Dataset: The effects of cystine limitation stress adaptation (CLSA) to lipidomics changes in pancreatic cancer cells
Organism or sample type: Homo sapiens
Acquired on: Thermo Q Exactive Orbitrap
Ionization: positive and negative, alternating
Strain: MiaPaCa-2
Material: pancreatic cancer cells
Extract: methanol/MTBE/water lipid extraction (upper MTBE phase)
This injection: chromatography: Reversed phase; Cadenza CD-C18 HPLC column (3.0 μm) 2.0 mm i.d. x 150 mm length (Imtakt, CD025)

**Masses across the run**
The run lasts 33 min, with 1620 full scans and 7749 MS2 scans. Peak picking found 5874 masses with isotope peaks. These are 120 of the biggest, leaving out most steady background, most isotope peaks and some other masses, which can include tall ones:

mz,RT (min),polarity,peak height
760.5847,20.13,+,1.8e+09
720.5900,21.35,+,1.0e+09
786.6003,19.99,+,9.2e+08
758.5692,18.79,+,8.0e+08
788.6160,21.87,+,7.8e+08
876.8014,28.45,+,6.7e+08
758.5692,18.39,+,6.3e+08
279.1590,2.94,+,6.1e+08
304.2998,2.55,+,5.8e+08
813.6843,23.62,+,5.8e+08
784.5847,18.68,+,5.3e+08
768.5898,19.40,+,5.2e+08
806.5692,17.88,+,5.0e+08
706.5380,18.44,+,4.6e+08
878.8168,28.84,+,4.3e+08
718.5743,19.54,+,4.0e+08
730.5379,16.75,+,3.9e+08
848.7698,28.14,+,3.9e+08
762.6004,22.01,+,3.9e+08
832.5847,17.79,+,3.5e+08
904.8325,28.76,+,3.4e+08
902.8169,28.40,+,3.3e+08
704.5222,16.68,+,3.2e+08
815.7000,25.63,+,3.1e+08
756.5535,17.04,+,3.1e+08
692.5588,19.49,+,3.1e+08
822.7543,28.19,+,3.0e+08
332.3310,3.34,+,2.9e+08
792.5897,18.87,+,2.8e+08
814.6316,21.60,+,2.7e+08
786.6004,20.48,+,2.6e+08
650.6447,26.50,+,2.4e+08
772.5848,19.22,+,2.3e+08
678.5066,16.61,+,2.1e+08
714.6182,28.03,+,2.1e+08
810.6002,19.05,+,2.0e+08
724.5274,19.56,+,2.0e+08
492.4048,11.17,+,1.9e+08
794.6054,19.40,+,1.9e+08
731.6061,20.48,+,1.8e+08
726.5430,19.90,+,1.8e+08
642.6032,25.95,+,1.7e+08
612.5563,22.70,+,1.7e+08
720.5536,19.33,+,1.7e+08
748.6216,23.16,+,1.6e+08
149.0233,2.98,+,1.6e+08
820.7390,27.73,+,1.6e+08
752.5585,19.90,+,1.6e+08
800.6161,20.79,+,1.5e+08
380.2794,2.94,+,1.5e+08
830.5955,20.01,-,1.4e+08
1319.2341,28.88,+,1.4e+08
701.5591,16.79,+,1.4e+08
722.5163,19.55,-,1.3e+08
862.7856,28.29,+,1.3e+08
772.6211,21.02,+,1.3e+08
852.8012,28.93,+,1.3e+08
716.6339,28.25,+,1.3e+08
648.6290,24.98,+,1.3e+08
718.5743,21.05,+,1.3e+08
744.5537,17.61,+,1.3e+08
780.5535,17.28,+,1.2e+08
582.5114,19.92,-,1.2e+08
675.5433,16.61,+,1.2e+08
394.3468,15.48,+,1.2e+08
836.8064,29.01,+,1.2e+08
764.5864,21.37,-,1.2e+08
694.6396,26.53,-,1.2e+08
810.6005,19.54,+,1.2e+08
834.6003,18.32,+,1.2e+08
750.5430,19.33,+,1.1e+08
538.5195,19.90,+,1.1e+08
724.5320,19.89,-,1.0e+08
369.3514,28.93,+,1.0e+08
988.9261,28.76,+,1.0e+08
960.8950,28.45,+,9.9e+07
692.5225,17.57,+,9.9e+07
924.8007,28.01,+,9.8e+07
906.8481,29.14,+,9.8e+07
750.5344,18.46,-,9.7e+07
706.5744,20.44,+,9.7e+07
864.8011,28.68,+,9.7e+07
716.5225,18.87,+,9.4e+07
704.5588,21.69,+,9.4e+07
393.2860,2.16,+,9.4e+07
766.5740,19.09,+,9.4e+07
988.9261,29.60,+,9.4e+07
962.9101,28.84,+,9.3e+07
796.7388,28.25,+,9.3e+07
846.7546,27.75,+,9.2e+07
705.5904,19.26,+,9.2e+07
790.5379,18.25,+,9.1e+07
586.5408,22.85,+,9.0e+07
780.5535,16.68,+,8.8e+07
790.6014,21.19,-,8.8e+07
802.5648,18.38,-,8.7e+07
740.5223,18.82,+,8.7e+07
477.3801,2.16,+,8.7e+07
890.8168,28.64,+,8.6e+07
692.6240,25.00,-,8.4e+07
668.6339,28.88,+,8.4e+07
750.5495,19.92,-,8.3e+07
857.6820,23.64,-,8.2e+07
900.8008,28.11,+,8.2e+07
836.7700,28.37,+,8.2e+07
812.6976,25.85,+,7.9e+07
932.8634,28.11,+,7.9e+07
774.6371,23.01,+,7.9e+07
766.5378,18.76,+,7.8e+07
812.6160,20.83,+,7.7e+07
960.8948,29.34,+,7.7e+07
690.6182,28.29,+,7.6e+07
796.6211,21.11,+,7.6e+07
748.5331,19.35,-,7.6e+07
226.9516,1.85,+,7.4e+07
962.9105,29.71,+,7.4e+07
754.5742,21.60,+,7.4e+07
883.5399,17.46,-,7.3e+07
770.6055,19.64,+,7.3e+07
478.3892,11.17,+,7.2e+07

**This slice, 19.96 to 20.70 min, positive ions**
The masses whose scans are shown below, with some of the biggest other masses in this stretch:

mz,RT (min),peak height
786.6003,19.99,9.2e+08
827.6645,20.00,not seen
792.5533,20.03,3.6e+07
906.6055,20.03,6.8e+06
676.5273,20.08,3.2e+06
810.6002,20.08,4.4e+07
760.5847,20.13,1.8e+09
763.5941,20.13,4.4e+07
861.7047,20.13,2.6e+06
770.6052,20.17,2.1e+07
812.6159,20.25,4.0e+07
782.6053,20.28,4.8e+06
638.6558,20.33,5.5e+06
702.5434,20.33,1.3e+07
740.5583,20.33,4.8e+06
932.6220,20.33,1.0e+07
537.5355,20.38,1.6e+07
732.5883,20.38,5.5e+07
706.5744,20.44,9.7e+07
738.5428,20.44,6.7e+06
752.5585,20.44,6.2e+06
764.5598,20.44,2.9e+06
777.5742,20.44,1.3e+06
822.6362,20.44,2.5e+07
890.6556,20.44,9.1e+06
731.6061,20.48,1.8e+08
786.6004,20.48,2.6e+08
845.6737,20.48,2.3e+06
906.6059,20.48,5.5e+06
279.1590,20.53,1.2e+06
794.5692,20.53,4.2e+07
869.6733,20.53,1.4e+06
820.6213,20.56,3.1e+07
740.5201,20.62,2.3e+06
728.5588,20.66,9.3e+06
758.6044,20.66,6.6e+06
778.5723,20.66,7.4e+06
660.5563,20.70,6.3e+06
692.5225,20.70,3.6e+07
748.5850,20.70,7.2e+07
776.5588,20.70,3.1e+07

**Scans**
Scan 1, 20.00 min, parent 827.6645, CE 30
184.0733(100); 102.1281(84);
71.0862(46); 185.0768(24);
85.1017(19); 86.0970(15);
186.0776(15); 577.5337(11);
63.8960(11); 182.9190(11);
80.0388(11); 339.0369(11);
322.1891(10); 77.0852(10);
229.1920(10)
Small ions: 102.1281 C6H16N+, 86.0970 C5H12N+, 85.1017 C6H13+, 71.0862 C5H11+.

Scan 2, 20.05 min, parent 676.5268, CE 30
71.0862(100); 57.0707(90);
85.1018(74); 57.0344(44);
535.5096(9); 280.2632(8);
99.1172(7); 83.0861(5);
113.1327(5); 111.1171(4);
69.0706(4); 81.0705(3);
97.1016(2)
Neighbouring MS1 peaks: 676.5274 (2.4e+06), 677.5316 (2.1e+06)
Small ions: 99.1172 C7H15+, 85.1018 C6H13+, 71.0862 C5H11+.

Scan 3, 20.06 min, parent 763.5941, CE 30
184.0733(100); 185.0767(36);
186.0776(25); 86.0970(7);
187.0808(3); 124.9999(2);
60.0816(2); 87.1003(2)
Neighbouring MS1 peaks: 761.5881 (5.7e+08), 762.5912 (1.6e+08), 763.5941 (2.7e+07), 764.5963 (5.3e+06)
Ion formula probably C41H84N2O8P+. Estimated probability 0.68.
Assigned peaks: 86.0970 C5H12N+ | 184.0733 C5H15NO4P+

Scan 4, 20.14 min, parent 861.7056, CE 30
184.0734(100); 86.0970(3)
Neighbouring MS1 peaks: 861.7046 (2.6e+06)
C48H98N2O8P+; most likely C48H94NO8P as [M+NH4]+. No structure assigned. Estimated probability 0.77.
Assigned peaks: 184.0734 C5H15NO4P+

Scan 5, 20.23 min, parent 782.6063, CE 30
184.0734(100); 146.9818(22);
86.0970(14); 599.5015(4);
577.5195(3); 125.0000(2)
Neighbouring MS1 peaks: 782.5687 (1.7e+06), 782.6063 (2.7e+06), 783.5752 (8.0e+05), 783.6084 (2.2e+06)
Ion formula probably C45H85NO7P+. Estimated probability 0.77.
Assigned peaks: 86.0970 C5H12N+ | 184.0734 C5H15NO4P+ | 599.5015 C39H67O4+

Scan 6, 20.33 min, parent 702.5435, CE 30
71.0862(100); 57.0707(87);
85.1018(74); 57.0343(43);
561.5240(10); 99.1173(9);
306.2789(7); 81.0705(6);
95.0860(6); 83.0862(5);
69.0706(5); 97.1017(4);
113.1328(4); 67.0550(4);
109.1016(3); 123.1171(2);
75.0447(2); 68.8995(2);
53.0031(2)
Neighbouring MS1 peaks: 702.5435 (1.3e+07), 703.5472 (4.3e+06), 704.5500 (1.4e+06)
Ion formula probably C39H77NO7P+. Estimated probability 0.82.
Assigned peaks: 57.0343 C3H5O+ | 57.0707 C4H9+ | 69.0706 C5H9+ | 71.0862 C5H11+ | 81.0705 C6H9+ | 83.0862 C6H11+ | 85.1018 C6H13+ | 95.0860 C7H11+ | 97.1017 C7H13+ | 99.1173 C7H15+ | 113.1328 C8H17+ | 306.2789 C20H36NO+ | 561.5240 C37H69O3+

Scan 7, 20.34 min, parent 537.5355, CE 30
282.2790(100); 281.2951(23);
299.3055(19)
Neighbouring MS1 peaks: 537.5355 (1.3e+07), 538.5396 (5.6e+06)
[M+H]+ of C34H68N2O2; probably N-[2-(hexadecanoylamino)ethyl]hexadecanamide, CCCCCCCCCCCCCCCC(=O)NCCNC(=O)CCCCCCCCCCCCCCC or a near isomer. Estimated probability 0.73. Class: Fatty Acyls.
Assigned peaks: 281.2951 C18H37N2+ | 282.2790 C18H36NO+ | 299.3055 C18H39N2O+

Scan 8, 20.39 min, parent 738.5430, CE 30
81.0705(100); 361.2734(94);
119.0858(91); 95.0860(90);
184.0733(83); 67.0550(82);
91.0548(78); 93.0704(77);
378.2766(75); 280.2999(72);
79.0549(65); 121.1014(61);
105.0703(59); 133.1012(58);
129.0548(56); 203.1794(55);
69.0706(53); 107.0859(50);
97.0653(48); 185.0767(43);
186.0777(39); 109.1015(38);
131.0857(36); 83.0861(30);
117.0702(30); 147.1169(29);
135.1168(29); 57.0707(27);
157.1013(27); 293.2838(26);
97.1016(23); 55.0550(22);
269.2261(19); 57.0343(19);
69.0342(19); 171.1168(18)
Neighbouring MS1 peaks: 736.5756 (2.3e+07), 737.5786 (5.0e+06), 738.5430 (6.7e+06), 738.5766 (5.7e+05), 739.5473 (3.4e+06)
Lipid: PC O-34:5 (C42H76NO7P, [M+H]+).
Assigned peaks: 55.0550 C4H7+ | 57.0343 C3H5O+ | 57.0707 C4H9+ | 67.0550 C5H7+ | 69.0342 C4H5O+ | 69.0706 C5H9+ | 79.0549 C6H7+ | 81.0705 C6H9+ | 83.0861 C6H11+ | 91.0548 C7H7+ | 93.0704 C7H9+ | 95.0860 C7H11+ | 97.0653 C6H9O+ | 97.1016 C7H13+ | 105.0703 C8H9+ | 107.0859 C8H11+ | 109.1015 C8H13+ | 117.0702 C9H9+ | 119.0858 C9H11+ | 121.1014 C9H13+ | 129.0548 C6H9O3+ | 131.0857 C10H11+ | 133.1012 C10H13+ | 135.1168 C10H15+ | 147.1169 C11H15+ | 157.1013 C12H13+ | 171.1168 C13H15+ | 184.0733 C5H15NO4P+ | 203.1794 C15H23+ | 269.2261 C20H29+ | 280.2999 C19H38N+ | 293.2838 C20H37O+ | 361.2734 C23H37O3+ | 378.2766 C19H41NO4P+

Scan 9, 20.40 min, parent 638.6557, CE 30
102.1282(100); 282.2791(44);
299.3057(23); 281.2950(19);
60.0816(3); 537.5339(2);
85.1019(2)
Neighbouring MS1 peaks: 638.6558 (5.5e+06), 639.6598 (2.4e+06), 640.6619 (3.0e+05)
Small ions: 102.1282 C6H16N+. Candidate ion formulas, none certain: C40H84N3O2+ 0.35.

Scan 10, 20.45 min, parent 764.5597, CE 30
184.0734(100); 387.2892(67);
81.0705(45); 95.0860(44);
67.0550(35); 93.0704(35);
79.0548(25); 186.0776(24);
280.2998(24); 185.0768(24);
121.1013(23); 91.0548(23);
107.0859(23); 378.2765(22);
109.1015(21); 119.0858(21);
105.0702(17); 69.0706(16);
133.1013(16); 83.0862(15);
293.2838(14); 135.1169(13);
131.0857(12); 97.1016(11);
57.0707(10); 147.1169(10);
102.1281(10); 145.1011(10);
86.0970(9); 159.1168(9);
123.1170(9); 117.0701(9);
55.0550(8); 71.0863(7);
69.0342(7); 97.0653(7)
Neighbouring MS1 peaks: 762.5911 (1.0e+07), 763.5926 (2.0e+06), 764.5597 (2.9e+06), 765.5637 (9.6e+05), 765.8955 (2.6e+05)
Lipid: PC O-36:6 (C44H78NO7P, [M+H]+).
Assigned peaks: 55.0550 C4H7+ | 57.0707 C4H9+ | 67.0550 C5H7+ | 69.0342 C4H5O+ | 69.0706 C5H9+ | 71.0863 C5H11+ | 79.0548 C6H7+ | 81.0705 C6H9+ | 83.0862 C6H11+ | 86.0970 C5H12N+ | 91.0548 C7H7+ | 93.0704 C7H9+ | 95.0860 C7H11+ | 97.0653 C6H9O+ | 97.1016 C7H13+ | 102.1281 C6H16N+ | 105.0702 C8H9+ | 107.0859 C8H11+ | 109.1015 C8H13+ | 117.0701 C9H9+ | 119.0858 C9H11+ | 121.1013 C9H13+ | 123.1170 C9H15+ | 131.0857 C10H11+ | 133.1013 C10H13+ | 135.1169 C10H15+ | 145.1011 C11H13+ | 147.1169 C11H15+ | 159.1168 C12H15+ | 184.0734 C5H15NO4P+ | 280.2998 C19H38N+ | 293.2838 C20H37O+ | 378.2765 C19H41NO4P+ | 387.2892 C25H39O3+

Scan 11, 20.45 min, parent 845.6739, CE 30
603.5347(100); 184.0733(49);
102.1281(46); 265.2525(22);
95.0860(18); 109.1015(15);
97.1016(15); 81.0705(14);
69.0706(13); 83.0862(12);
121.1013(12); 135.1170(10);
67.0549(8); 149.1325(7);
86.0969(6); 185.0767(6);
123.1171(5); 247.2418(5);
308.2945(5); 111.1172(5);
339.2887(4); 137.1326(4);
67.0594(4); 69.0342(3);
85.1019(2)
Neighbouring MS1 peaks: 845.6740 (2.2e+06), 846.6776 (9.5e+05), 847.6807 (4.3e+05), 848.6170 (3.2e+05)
Likely the lipid PE 42:2 (C47H90NO8P, [M+NH4]+). Estimated probability 0.77.
Assigned peaks: 67.0549 C5H7+ | 69.0706 C5H9+ | 81.0705 C6H9+ | 83.0862 C6H11+ | 86.0969 C5H12N+ | 95.0860 C7H11+ | 97.1016 C7H13+ | 102.1281 C6H16N+ | 109.1015 C8H13+ | 111.1172 C8H15+ | 121.1013 C9H13+ | 123.1171 C9H15+ | 135.1170 C10H15+ | 137.1326 C10H17+ | 149.1325 C11H17+ | 184.0733 C5H15NO4P+ | 247.2418 C18H31+ | 265.2525 C18H33O+ | 308.2945 C20H38NO+ | 339.2887 C21H39O3+ | 603.5347 C39H71O4+

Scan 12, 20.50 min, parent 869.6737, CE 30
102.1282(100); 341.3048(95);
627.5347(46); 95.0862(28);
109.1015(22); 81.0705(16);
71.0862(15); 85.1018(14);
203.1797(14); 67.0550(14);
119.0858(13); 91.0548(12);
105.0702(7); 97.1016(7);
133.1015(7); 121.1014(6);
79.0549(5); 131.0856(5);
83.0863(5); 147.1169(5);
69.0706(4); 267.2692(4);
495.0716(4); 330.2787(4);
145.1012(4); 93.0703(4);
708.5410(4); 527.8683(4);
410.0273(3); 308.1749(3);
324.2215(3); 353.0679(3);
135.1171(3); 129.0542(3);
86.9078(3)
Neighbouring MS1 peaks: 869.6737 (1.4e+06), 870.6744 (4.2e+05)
Tentatively the lipid PE 44:4 (C49H90NO8P, [M+NH4]+). Estimated probability 0.51.
Assigned peaks: 67.0550 C5H7+ | 69.0706 C5H9+ | 71.0862 C5H11+ | 79.0549 C6H7+ | 81.0705 C6H9+ | 83.0863 C6H11+ | 85.1018 C6H13+ | 91.0548 C7H7+ | 95.0862 C7H11+ | 97.1016 C7H13+ | 102.1282 C6H16N+ | 105.0702 C8H9+ | 109.1015 C8H13+ | 119.0858 C9H11+ | 121.1014 C9H13+ | 131.0856 C10H11+ | 133.1015 C10H13+ | 145.1012 C11H13+ | 147.1169 C11H15+ | 203.1797 C15H23+ | 267.2692 C18H35O+ | 330.2787 C22H36NO+ | 341.3048 C21H41O3+ | 627.5347 C41H71O4+

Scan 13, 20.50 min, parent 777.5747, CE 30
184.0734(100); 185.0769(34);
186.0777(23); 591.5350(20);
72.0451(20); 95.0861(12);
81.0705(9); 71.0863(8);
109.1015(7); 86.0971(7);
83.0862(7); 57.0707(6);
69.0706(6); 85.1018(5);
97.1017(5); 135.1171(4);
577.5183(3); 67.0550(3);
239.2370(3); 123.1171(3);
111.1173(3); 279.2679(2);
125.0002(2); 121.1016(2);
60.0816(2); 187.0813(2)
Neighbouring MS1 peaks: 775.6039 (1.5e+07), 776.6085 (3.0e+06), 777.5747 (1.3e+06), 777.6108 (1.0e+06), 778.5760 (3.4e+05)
Small ions: 109.1015 C8H13+, 97.1017 C7H13+, 95.0861 C7H11+, 86.0971 C5H12N+, 85.1018 C6H13+, 83.0862 C6H11+, 81.0705 C6H9+, 72.0451 C3H6NO+, 71.0863 C5H11+, 69.0706 C5H9+.

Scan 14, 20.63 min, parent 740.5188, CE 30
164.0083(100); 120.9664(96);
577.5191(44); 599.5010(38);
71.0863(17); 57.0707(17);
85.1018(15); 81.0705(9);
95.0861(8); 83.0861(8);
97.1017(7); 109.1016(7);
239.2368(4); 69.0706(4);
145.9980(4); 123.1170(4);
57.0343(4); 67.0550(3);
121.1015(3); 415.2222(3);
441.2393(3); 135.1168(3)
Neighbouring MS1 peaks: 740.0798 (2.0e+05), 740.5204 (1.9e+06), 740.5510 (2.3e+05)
C39H76NNaO8P+; most likely C39H76NO8P as [M+Na]+. No structure assigned. Estimated probability 0.88.
Assigned peaks: 57.0707 C4H9+ | 69.0706 C5H9+ | 71.0863 C5H11+ | 81.0705 C6H9+ | 83.0861 C6H11+ | 85.1018 C6H13+ | 95.0861 C7H11+ | 97.1017 C7H13+ | 109.1016 C8H13+ | 145.9980 C2H6NNaO3P+ | 164.0083 C2H8NNaO4P+ | 239.2368 C16H31O+ | 599.5010 C37H68NaO4+

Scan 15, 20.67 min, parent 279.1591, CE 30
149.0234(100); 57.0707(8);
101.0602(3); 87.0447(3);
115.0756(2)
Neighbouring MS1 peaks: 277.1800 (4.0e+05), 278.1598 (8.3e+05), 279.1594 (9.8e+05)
C16H23O4+; most likely C16H22O4 as [M+H]+. No structure assigned. Estimated probability 0.99.
Assigned peaks: 57.0707 C4H9+ | 149.0234 C8H5O3+

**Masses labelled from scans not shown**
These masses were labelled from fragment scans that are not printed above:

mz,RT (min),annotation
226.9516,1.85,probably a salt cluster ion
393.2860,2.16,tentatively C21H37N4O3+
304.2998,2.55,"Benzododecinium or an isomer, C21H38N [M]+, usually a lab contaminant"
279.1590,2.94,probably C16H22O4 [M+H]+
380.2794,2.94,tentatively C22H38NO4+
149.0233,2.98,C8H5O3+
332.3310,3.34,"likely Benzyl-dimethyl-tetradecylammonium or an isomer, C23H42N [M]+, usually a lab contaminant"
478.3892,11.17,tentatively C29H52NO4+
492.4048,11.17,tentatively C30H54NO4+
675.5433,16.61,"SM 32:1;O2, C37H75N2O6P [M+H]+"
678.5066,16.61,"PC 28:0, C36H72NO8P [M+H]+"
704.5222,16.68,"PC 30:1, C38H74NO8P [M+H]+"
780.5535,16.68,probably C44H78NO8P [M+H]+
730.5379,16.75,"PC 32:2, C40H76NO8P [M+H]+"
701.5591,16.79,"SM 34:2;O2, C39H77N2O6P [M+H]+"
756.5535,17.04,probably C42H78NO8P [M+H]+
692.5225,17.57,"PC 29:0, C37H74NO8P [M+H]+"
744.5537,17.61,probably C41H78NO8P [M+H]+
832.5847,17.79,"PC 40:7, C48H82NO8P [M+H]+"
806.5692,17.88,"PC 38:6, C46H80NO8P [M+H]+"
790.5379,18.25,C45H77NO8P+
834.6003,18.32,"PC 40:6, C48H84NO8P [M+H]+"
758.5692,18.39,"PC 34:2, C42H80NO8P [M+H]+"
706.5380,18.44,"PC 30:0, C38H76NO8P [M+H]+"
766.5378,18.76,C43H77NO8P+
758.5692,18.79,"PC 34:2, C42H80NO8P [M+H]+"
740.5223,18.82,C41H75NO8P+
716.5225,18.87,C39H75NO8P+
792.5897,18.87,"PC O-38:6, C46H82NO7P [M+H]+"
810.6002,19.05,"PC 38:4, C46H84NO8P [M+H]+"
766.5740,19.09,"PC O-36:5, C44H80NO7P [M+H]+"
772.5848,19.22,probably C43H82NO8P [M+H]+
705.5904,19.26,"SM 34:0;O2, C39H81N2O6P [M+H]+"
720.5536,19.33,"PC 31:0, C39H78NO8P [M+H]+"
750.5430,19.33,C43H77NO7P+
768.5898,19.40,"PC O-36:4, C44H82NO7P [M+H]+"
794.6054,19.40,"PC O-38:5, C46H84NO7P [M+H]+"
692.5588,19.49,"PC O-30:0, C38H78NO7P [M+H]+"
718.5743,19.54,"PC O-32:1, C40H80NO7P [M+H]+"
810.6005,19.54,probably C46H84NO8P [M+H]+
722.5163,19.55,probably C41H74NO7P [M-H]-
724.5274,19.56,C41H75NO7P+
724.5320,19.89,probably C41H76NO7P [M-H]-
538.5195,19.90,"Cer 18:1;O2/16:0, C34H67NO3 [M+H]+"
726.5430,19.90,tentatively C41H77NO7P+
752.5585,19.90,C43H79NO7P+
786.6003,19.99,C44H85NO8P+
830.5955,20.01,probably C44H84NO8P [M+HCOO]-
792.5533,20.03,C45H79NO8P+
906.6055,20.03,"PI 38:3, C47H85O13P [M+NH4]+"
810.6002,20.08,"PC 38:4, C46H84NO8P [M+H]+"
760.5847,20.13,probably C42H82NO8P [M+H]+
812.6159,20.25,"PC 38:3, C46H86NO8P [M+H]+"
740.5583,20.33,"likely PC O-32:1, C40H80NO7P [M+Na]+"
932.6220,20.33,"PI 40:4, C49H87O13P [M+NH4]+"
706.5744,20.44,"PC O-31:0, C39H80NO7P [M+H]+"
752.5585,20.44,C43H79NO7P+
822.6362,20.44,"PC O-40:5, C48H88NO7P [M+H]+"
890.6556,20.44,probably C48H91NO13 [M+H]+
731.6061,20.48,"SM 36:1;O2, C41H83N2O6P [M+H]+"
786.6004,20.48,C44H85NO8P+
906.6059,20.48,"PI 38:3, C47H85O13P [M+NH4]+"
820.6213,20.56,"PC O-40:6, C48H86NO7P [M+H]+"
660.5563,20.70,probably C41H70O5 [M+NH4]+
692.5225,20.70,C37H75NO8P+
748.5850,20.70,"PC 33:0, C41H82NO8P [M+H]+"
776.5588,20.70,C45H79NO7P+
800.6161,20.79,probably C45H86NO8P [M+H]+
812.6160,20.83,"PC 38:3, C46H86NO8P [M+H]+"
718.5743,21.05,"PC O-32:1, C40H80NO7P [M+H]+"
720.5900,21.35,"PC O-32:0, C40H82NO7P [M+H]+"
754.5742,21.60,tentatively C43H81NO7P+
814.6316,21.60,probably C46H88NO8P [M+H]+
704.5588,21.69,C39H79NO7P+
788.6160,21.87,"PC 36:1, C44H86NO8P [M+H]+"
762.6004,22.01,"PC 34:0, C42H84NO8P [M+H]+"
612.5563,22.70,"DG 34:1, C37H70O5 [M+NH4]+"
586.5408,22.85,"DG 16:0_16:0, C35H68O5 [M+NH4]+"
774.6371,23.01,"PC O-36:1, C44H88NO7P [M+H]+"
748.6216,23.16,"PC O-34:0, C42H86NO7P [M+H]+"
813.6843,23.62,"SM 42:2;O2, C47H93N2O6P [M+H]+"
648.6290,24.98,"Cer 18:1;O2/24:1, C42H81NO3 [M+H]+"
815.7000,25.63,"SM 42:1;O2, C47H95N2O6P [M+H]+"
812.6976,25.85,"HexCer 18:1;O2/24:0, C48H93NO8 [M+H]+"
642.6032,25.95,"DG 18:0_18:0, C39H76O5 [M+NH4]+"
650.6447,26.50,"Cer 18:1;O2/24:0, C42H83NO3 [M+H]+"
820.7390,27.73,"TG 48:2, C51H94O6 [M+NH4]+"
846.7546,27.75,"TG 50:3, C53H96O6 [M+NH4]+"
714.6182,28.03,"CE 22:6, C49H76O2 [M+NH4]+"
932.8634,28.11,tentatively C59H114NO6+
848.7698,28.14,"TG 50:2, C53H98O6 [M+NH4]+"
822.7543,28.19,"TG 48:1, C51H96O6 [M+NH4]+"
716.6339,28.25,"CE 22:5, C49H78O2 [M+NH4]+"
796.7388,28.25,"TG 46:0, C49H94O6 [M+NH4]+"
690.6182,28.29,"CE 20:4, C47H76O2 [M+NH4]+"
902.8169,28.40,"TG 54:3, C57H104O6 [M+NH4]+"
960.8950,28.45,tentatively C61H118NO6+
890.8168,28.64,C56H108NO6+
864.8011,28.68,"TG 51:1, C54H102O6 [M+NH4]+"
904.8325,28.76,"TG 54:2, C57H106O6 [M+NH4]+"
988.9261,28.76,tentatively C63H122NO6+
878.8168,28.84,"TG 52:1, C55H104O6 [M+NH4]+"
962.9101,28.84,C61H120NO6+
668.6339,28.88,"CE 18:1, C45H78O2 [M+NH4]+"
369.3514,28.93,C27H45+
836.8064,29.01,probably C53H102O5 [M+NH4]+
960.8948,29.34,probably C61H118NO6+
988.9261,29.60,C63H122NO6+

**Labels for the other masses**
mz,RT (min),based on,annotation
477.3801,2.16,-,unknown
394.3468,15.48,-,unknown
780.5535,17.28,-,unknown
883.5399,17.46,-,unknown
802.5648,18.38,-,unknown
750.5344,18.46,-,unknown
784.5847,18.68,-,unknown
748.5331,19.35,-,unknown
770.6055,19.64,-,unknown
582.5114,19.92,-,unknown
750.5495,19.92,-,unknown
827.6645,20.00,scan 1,unknown
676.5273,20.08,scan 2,unknown
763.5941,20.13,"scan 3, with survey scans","probably an isotope peak of 760.5847, and not the ion that its scan alone suggests"
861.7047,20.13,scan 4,probably C48H94NO8P [M+NH4]+
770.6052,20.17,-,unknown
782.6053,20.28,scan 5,tentatively C45H85NO7P+
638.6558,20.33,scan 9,unknown
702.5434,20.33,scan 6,tentatively C39H77NO7P+
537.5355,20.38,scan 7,"likely N-[2-(hexadecanoylamino)ethyl]hexadecanamide or an isomer, C34H68N2O2 [M+H]+, usually a lab contaminant"
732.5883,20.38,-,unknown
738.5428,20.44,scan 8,"PC O-34:5, C42H76NO7P [M+H]+"
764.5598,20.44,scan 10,"PC O-36:6, C44H78NO7P [M+H]+"
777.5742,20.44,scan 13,unknown
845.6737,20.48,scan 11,"likely PE 42:2, C47H90NO8P [M+NH4]+"
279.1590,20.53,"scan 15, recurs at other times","probably C16H22O4 [M+H]+ (perhaps background, or a peak's tail)"
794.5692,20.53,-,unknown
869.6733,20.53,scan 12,"tentatively PE 44:4, C49H90NO8P [M+NH4]+"
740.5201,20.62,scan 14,probably C39H76NO8P [M+Na]+
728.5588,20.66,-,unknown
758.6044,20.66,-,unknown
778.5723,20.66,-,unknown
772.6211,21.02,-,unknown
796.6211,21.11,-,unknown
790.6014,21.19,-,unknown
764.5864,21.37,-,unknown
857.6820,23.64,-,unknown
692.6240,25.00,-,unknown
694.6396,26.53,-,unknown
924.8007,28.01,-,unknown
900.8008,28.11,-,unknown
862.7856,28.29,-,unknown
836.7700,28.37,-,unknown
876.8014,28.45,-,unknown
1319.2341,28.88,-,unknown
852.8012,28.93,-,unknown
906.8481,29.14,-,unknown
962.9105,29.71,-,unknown